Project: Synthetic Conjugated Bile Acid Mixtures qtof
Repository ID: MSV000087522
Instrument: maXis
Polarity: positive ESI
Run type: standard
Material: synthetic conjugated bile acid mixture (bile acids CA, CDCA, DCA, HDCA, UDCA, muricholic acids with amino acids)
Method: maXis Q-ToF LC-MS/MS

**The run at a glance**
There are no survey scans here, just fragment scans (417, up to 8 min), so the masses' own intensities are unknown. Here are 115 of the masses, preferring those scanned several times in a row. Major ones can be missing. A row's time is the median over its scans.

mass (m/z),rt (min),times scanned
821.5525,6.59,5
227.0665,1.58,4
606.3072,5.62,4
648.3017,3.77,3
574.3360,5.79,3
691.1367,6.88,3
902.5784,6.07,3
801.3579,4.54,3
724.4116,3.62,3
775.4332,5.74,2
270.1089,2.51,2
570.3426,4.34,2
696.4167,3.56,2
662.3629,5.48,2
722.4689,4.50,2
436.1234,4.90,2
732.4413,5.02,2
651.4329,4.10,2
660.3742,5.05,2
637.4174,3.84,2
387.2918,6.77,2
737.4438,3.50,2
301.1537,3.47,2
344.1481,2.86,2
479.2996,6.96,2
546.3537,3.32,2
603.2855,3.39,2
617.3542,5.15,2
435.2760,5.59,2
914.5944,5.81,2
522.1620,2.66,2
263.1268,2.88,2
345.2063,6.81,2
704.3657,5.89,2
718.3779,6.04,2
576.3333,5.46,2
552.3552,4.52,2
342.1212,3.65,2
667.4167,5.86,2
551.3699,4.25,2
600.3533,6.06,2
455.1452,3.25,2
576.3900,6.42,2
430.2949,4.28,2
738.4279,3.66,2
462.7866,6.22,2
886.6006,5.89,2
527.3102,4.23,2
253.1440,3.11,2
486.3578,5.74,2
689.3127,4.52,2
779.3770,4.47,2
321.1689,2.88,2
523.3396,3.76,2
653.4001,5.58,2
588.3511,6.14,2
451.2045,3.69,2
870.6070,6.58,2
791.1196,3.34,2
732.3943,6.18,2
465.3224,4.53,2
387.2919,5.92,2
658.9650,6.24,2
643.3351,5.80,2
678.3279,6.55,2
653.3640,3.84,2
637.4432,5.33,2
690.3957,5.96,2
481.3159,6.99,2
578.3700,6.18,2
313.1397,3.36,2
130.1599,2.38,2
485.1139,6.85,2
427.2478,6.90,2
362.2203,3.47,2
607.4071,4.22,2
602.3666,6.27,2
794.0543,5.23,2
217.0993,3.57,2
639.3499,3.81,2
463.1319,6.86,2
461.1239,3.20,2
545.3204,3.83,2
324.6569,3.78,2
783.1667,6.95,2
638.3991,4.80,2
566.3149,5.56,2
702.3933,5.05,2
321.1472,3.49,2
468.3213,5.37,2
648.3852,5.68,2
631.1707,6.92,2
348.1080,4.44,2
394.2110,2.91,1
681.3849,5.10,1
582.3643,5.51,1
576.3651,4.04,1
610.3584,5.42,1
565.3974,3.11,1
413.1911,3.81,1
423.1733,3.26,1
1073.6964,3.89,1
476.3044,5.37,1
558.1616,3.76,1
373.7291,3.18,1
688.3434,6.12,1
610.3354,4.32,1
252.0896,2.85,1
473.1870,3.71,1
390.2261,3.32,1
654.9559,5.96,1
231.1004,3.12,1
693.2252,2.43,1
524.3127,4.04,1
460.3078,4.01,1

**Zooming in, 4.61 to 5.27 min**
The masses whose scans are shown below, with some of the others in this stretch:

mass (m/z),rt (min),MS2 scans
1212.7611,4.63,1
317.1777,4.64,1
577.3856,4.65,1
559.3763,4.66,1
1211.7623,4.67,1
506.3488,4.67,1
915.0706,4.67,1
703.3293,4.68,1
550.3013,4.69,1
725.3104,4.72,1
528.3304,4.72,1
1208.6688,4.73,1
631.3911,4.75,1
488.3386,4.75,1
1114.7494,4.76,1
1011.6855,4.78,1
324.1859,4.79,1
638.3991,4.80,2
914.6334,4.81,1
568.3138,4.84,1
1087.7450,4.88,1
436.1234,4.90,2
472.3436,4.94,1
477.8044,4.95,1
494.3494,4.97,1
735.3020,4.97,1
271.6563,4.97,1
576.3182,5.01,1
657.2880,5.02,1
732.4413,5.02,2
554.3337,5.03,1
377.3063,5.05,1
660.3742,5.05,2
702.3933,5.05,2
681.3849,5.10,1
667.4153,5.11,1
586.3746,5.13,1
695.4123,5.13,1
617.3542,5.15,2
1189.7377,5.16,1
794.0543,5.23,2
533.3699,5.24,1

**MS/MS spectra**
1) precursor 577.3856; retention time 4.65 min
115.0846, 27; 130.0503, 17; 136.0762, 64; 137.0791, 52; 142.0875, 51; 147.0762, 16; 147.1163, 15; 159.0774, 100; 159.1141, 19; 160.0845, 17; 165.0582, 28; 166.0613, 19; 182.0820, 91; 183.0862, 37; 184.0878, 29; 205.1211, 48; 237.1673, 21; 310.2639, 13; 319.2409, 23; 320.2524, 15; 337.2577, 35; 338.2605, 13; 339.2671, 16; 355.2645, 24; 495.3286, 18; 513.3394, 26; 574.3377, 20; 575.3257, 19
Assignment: Best ion formula, uncertain: C32H53N2O7+. Another ion of the same compound would help confirm this. Confidence 0.58.
Annotated peaks: 513.3394 C30H45N2O5+ | 495.3286 C30H43N2O4+ | 339.2671 C19H35N2O3+ | 337.2577 C24H33O+ | 319.2409 C19H31N2O2+ | 237.1673 C18H21+ | 205.1211 C8H17N2O4+ | 182.0820 C9H12NO3+ | 159.1141 C7H15N2O2+ | 159.0774 C6H11N2O3+ | 147.0762 C5H11N2O3+ | 142.0875 C7H12NO2+ | 136.0762 C8H10NO+ | 130.0503 C5H8NO3+

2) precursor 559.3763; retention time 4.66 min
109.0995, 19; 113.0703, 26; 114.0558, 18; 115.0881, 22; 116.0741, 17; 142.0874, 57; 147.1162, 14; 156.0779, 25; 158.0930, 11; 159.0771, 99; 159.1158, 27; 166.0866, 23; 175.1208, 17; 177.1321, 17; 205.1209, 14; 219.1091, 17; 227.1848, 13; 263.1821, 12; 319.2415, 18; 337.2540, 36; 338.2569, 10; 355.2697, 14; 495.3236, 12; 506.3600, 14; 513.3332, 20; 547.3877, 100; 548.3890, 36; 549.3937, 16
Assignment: Best ion formula, uncertain: C30H52N2NaO6+. This scan alone may not settle the call. Confidence 0.63.
Annotated peaks: 513.3332 C28H46N2NaO5+ loss of C2H6O | 263.1821 C20H23+ | 175.1208 C9H16N2Na+ | 159.0771 C6H11N2O3+ | 142.0874 C7H12NO2+ | 115.0881 C5H11N2O+ | 114.0558 C5H8NO2+
Ranked candidates for C30H52N2O6 [M+Na]+: Lys-bMCA, CC(CCC(=O)NC(CCCCN)C(=O)O)C1CCC2C3C(O)C(O)C4CC(O)CCC4(C)C3CCC12C (in silico), p=11% | other, p=89%

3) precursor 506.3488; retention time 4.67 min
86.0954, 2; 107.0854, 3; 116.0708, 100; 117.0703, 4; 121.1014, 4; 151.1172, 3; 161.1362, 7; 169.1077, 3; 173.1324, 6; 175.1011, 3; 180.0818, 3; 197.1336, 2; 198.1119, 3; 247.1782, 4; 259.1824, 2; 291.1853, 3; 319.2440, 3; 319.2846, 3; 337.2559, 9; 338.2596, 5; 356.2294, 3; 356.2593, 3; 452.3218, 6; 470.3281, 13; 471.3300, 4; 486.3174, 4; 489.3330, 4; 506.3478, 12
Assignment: C29H47NO6, [M+H]+: Pro-gMCA or an isomer (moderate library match). CC(CCC(=O)N1CCCC1C(=O)O)C1CCC2C3C(O)C(O)C4CC(O)CCC4(C)C3CCC12C.
Annotated peaks: 506.3478 C29H48NO6+ precursor | 470.3281 C29H44NO4+ loss of 2 H2O | 452.3218 C29H42NO3+ loss of 3 H2O | 173.1324 C13H17+ | 121.1014 C9H13+ | 117.0703 C9H9+ | 116.0708 C5H10NO2+

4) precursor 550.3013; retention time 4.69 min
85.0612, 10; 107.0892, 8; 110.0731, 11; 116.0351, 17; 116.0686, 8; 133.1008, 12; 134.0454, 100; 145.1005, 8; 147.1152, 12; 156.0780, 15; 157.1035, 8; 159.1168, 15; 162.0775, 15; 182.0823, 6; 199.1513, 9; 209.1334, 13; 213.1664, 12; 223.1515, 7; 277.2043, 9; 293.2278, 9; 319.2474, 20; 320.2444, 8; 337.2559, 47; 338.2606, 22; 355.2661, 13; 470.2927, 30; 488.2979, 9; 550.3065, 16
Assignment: By mass alone: 116.0351 C4H6NO3+. Tentative formulas, best first: C29H44NO9+, score 0.26.

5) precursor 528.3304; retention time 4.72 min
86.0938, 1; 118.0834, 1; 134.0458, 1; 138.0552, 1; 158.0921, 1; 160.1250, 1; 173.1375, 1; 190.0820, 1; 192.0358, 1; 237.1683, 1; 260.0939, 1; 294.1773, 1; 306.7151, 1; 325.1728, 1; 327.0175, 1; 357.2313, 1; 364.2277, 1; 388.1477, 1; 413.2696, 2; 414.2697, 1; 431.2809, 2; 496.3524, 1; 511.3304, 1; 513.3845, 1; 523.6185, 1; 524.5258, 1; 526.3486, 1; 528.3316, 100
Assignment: Comes out with scan 3, and together they fit one molecule, C29H47NO6, as [M+H]+ there and [M+Na]+ here. So this ion is probably C29H47NNaO6+.

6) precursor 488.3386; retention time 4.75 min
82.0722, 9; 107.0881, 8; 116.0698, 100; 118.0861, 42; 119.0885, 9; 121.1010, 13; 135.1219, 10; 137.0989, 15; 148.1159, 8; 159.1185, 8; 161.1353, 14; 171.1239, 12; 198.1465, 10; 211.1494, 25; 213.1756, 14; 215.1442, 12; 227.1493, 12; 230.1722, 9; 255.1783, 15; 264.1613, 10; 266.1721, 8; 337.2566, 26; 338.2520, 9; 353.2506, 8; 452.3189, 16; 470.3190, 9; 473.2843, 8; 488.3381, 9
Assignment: The ion is C29H46NO5+.

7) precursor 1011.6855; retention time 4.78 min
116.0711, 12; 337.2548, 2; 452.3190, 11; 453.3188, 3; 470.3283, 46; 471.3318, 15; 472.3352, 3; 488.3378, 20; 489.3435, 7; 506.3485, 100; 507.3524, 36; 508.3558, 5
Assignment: The ion is C58H95N2O12+. Confidence 1.00.
Annotated peaks: 470.3283 C29H44NO4+ | 452.3190 C29H42NO3+ | 116.0711 C5H10NO2+

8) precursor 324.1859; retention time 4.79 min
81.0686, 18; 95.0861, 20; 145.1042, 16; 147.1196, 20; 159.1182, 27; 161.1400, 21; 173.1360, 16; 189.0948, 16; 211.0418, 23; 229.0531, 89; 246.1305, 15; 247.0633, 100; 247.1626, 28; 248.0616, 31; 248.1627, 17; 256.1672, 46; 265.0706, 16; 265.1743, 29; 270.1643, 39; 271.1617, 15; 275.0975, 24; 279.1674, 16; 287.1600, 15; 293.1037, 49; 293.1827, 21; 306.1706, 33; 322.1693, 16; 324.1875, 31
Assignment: Neutral losses: CH3NO to 279.1674. By mass alone: 161.1400 C6H17N4O+, 159.1182 C12H15+, 95.0861 C7H11+.

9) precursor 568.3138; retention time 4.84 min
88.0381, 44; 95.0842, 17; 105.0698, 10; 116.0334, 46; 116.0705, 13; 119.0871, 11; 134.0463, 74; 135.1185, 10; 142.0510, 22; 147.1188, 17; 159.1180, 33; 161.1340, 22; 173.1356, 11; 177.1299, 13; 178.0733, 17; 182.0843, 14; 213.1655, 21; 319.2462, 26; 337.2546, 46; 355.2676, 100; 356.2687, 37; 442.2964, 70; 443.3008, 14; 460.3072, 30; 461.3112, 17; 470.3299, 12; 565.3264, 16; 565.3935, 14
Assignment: Best ion formula, uncertain: C29H46NO10+. Confidence 0.80.
Annotated peaks: 460.3072 C27H42NO5+ | 442.2964 C27H40NO4+ | 355.2676 C24H35O2+ | 337.2546 C24H33O+ | 213.1655 C16H21+ | 178.0733 C6H12NO5+ | 177.1299 C12H17O+ | 161.1340 C12H17+ | 159.1180 C12H15+ | 147.1188 C11H15+ | 142.0510 C6H8NO3+ | 135.1185 C10H15+ | 134.0463 C4H8NO4+ | 119.0871 C9H11+ | 116.0705 C5H10NO2+ | 105.0698 C8H9+

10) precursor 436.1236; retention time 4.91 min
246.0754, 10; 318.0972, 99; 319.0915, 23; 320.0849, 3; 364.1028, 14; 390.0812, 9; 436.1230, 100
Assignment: Tentative formulas, best first: C13H27NO13P+, score 0.19.

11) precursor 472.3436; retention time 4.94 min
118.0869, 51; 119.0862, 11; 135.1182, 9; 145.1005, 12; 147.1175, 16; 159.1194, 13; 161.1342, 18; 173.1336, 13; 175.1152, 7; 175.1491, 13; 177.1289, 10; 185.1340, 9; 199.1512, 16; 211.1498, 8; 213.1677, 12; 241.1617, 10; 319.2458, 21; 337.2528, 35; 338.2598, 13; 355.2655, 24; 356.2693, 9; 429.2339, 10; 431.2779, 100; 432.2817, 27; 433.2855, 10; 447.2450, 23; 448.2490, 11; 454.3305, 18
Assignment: The ion is C29H46NO4+.

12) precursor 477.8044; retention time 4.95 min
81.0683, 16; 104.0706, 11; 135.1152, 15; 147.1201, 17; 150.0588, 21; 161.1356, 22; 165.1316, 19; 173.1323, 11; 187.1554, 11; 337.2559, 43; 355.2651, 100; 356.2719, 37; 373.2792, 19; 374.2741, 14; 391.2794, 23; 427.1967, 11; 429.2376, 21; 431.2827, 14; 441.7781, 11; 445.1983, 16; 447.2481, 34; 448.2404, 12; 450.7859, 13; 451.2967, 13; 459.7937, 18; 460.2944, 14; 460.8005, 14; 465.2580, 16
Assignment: Neutral losses: H2O to 459.7937. By mass alone: 104.0706 C4H10NO2+.

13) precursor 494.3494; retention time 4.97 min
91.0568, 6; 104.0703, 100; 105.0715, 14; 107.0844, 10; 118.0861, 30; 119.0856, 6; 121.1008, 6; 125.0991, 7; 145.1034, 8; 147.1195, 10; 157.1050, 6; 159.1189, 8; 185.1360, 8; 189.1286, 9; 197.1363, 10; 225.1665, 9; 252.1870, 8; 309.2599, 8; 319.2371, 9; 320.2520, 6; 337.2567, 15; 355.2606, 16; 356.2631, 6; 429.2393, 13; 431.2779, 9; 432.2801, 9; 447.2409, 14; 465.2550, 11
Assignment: The ion is C28H48NO6+. Confidence 0.93. Likely class: Steroids and steroid derivatives.
Annotated peaks: 432.2801 C25H38NO5+ | 225.1665 C17H21+ | 189.1286 C13H17O+ | 159.1189 C12H15+ | 145.1034 C11H13+ | 121.1008 C9H13+ | 119.0856 C9H11+

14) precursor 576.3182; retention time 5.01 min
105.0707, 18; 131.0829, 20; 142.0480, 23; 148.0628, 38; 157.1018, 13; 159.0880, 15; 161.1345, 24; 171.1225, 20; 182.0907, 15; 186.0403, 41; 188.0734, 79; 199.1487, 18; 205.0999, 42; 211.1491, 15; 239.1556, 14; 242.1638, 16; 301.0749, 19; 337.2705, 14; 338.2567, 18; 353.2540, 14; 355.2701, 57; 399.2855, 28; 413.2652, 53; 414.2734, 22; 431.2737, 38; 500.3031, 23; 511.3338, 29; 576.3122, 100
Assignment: By mass alone: 161.1345 C12H17+, 105.0707 C8H9+.

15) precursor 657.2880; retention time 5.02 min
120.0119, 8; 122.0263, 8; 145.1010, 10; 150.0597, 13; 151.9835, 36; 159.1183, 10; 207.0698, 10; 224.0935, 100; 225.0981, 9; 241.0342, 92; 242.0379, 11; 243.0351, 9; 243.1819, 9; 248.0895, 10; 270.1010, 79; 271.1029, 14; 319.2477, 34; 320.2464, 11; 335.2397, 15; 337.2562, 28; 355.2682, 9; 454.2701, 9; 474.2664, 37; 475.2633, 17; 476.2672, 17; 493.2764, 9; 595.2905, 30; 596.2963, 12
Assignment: By mass alone: 159.1183 C12H15+.

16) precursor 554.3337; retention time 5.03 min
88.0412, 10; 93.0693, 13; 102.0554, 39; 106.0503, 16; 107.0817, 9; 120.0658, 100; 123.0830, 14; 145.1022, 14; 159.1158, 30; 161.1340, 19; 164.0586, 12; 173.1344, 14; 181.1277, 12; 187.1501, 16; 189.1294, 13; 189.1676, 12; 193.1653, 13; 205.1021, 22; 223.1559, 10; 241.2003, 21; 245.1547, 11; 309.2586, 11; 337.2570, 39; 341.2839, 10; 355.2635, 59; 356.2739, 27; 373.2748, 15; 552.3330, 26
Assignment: By mass alone: 173.1344 C13H17+, 161.1340 C12H17+, 145.1022 C11H13+, 120.0658 C4H10NO3+, 107.0817 C3H11N2O2+, 106.0503 C3H8NO3+, 102.0554 C4H8NO2+, 88.0412 C3H6NO2+.

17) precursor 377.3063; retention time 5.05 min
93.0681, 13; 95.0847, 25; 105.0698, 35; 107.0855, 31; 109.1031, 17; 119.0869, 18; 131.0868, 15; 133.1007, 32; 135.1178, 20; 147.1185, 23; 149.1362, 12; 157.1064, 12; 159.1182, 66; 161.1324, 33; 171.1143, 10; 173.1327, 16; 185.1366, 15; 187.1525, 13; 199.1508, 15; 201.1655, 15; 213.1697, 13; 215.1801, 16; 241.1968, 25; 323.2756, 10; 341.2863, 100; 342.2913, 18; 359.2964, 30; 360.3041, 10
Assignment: The ion is C24H41O3+. Confidence 1.00. Likely class: Steroids and steroid derivatives.
Annotated peaks: 359.2964 C24H39O2+ loss of H2O | 341.2863 C24H37O+ loss of 2 H2O | 323.2756 C24H35+ loss of 3 H2O | 215.1801 C16H23+ | 201.1655 C15H21+ | 199.1508 C15H19+ | 173.1327 C13H17+ | 161.1324 C12H17+ | 159.1182 C12H15+ | 147.1185 C11H15+ | 135.1178 C10H15+ | 133.1007 C10H13+ | 131.0868 C10H11+ | 119.0869 C9H11+ | 109.1031 C8H13+ | 107.0855 C8H11+ | 105.0698 C8H9+

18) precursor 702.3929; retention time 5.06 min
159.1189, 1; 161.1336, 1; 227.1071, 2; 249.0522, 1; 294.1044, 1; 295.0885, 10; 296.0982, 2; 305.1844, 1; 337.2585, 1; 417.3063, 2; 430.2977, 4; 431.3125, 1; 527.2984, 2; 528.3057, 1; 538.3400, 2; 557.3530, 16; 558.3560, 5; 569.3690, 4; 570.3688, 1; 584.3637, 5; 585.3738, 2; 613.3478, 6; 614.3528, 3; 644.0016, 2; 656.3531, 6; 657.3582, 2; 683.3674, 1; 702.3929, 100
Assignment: Neutral losses: C2H6O to 656.3531. By mass alone: 161.1336 C12H17+, 159.1189 C12H15+.

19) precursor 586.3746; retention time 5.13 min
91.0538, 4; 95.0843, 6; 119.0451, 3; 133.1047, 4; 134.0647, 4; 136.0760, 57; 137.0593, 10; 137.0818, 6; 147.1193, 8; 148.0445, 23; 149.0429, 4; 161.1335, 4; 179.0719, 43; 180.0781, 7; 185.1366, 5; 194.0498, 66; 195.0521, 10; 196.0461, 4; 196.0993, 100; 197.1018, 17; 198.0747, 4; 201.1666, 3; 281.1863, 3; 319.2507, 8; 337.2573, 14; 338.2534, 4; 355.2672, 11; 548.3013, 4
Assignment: C34H52NO7+; most likely C34H51NO7 as [M+H]+. No structure assigned. Confidence 0.95.
Annotated peaks: 355.2672 C24H35O2+ | 337.2573 C24H33O+ | 319.2507 C17H35O5+ | 196.0993 C10H14NO3+ | 196.0461 C5H10NO7+ | 179.0719 C10H11O3+ | 147.1193 C11H15+ | 137.0593 C8H9O2+ | 136.0760 C8H10NO+
Ranked candidates for C34H51NO7 [M+H]+: COC(=O)C(Cc1ccc(O)cc1)NC(=O)CCC(C)C1CCC2C3C(O)C(O)C4CC(O)CCC4(C)C3CCC12C (in silico), p=19% | other, p=81%

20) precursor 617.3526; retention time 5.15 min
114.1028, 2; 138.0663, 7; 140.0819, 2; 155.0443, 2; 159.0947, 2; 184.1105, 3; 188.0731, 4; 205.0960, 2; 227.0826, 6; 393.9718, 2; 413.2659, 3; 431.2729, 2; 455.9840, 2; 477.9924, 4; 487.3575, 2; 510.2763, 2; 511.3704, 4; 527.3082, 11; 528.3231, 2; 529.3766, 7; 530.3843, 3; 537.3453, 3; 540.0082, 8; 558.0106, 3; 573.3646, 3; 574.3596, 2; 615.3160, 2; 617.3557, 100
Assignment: C35H50N2NaO6+; most likely C35H50N2O6 as [M+Na]+. No structure assigned. This scan alone may not settle the call. Confidence 0.87.
Annotated peaks: 617.3557 C35H50N2NaO6+ precursor | 574.3596 C34H49NNaO5+ loss of HNCO | 529.3766 C33H50N2NaO2+ loss of C2O4 | 511.3704 C33H48N2NaO+ | 205.0960 C9H14N2NaO2+ | 188.0731 C11H10NO2+ | 184.1105 C11H15NNa+ | 155.0443 C4H8N2NaO3+
Ranked candidates for C35H50N2O6 [M+Na]+: CC(CCC(=O)O)C1CCC2C3C(O)CC4CC(NC(Cc5c[nH]c6ccccc56)C(=O)O)CCC4(C)C3CC(O)C12C, p=8% | Trp-bMCA, CC(CCC(=O)NC(Cc1c[nH]c2ccccc12)C(=O)O)C1CCC2C3C(O)C(O)C4CC(O)CCC4(C)C3CCC12C (in silico), p=4% | other, p=88%

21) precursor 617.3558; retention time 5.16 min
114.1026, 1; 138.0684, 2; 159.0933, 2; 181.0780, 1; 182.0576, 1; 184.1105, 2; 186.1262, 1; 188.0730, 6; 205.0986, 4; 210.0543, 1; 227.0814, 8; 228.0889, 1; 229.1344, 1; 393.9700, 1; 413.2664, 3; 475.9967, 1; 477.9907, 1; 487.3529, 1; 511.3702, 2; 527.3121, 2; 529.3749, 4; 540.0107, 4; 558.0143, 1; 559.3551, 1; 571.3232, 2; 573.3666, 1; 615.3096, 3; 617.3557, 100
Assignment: C35H50N2NaO6+; most likely C35H50N2O6 as [M+Na]+. No structure assigned. Confidence 0.85.
Annotated peaks: 617.3557 C35H50N2NaO6+ precursor | 573.3666 C34H50N2NaO4+ loss of CO2 | 571.3232 C33H44N2NaO5+ loss of C2H6O | 511.3702 C33H48N2NaO+ | 228.0889 C10H14NO5+ | 210.0543 C11H9NNaO2+ | 188.0730 C11H10NO2+ | 186.1262 C11H17NNa+ | 184.1105 C11H15NNa+ | 182.0576 C10H9NNaO+ | 181.0780 C12H9N2+ | 159.0933 C10H11N2+
Ranked candidates for C35H50N2O6 [M+Na]+: CC(CCC(=O)O)C1CCC2C3C(O)CC4CC(NC(Cc5c[nH]c6ccccc56)C(=O)O)CCC4(C)C3CC(O)C12C, p=9% | Trp-bMCA, CC(CCC(=O)NC(Cc1c[nH]c2ccccc12)C(=O)O)C1CCC2C3C(O)C(O)C4CC(O)CCC4(C)C3CCC12C (in silico), p=4% | other, p=87%

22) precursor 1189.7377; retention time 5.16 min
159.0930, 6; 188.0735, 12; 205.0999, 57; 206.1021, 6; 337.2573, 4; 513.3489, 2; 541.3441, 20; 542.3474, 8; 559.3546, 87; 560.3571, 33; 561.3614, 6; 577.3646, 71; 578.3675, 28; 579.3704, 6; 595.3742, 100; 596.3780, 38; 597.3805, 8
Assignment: Appears at about the same time as scan 20, and the two masses fit one molecule, C35H50N2O6, as [M+Na]+ there and [2M+H]+ here. The ion is then C70H101N4O12+.

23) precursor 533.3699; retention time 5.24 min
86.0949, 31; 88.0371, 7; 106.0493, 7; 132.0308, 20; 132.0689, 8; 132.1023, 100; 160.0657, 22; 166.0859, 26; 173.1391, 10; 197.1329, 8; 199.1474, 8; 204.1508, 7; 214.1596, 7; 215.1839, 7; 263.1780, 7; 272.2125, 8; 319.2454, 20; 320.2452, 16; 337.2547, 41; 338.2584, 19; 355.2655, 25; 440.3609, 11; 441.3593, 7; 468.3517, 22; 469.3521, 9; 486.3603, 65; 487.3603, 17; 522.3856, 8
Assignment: By mass alone: 106.0493 C3H8NO3+.

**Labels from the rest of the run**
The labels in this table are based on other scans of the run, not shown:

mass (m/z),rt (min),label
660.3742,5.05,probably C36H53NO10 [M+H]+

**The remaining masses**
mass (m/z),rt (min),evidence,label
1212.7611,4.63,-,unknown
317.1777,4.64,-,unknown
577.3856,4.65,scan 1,tentatively C32H53N2O7+
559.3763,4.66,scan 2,tentatively C30H52N2NaO6+
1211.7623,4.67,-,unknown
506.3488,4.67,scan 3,"tentatively Pro-gMCA or an isomer, C29H47NO6 [M+H]+"
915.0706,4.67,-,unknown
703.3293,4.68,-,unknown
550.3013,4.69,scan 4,unknown
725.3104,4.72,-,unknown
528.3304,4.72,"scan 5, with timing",probably [M+Na]+ of the molecule that gives 506.3488 (tentatively Pro-gMCA or an isomer)
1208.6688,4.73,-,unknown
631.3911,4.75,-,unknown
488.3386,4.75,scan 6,probably C29H46NO5+
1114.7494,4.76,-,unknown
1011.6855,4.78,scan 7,C58H95N2O12+
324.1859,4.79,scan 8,unknown
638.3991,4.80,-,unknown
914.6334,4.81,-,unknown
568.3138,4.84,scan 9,tentatively C29H46NO10+
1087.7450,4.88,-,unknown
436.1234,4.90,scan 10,unknown
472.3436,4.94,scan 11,probably C29H46NO4+
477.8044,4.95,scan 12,unknown
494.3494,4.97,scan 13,C28H48NO6+
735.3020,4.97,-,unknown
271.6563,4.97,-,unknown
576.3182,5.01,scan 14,unknown
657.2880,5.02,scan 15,unknown
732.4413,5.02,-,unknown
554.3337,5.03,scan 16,unknown
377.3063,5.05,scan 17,C24H41O3+
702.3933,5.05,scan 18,unknown
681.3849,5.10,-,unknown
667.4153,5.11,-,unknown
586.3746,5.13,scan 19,probably C34H51NO7 [M+H]+
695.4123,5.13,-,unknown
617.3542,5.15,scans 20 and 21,probably C35H50N2O6 [M+Na]+
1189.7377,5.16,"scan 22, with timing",probably [2M+H]+ of the molecule that gives 617.3542 (C35H50N2O6)
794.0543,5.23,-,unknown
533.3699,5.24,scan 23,unknown

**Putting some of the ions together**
- At 4.67 min, 2 masses probably come from one molecule, tentatively Pro-gMCA or an isomer (C29H47NO6): 506.3488 [M+H]+ and 528.3304 [M+Na]+.
- At 5.15 min, 2 masses probably come from one molecule, C35H50N2O6: 617.3542 [M+Na]+ and 1189.7377 [2M+H]+.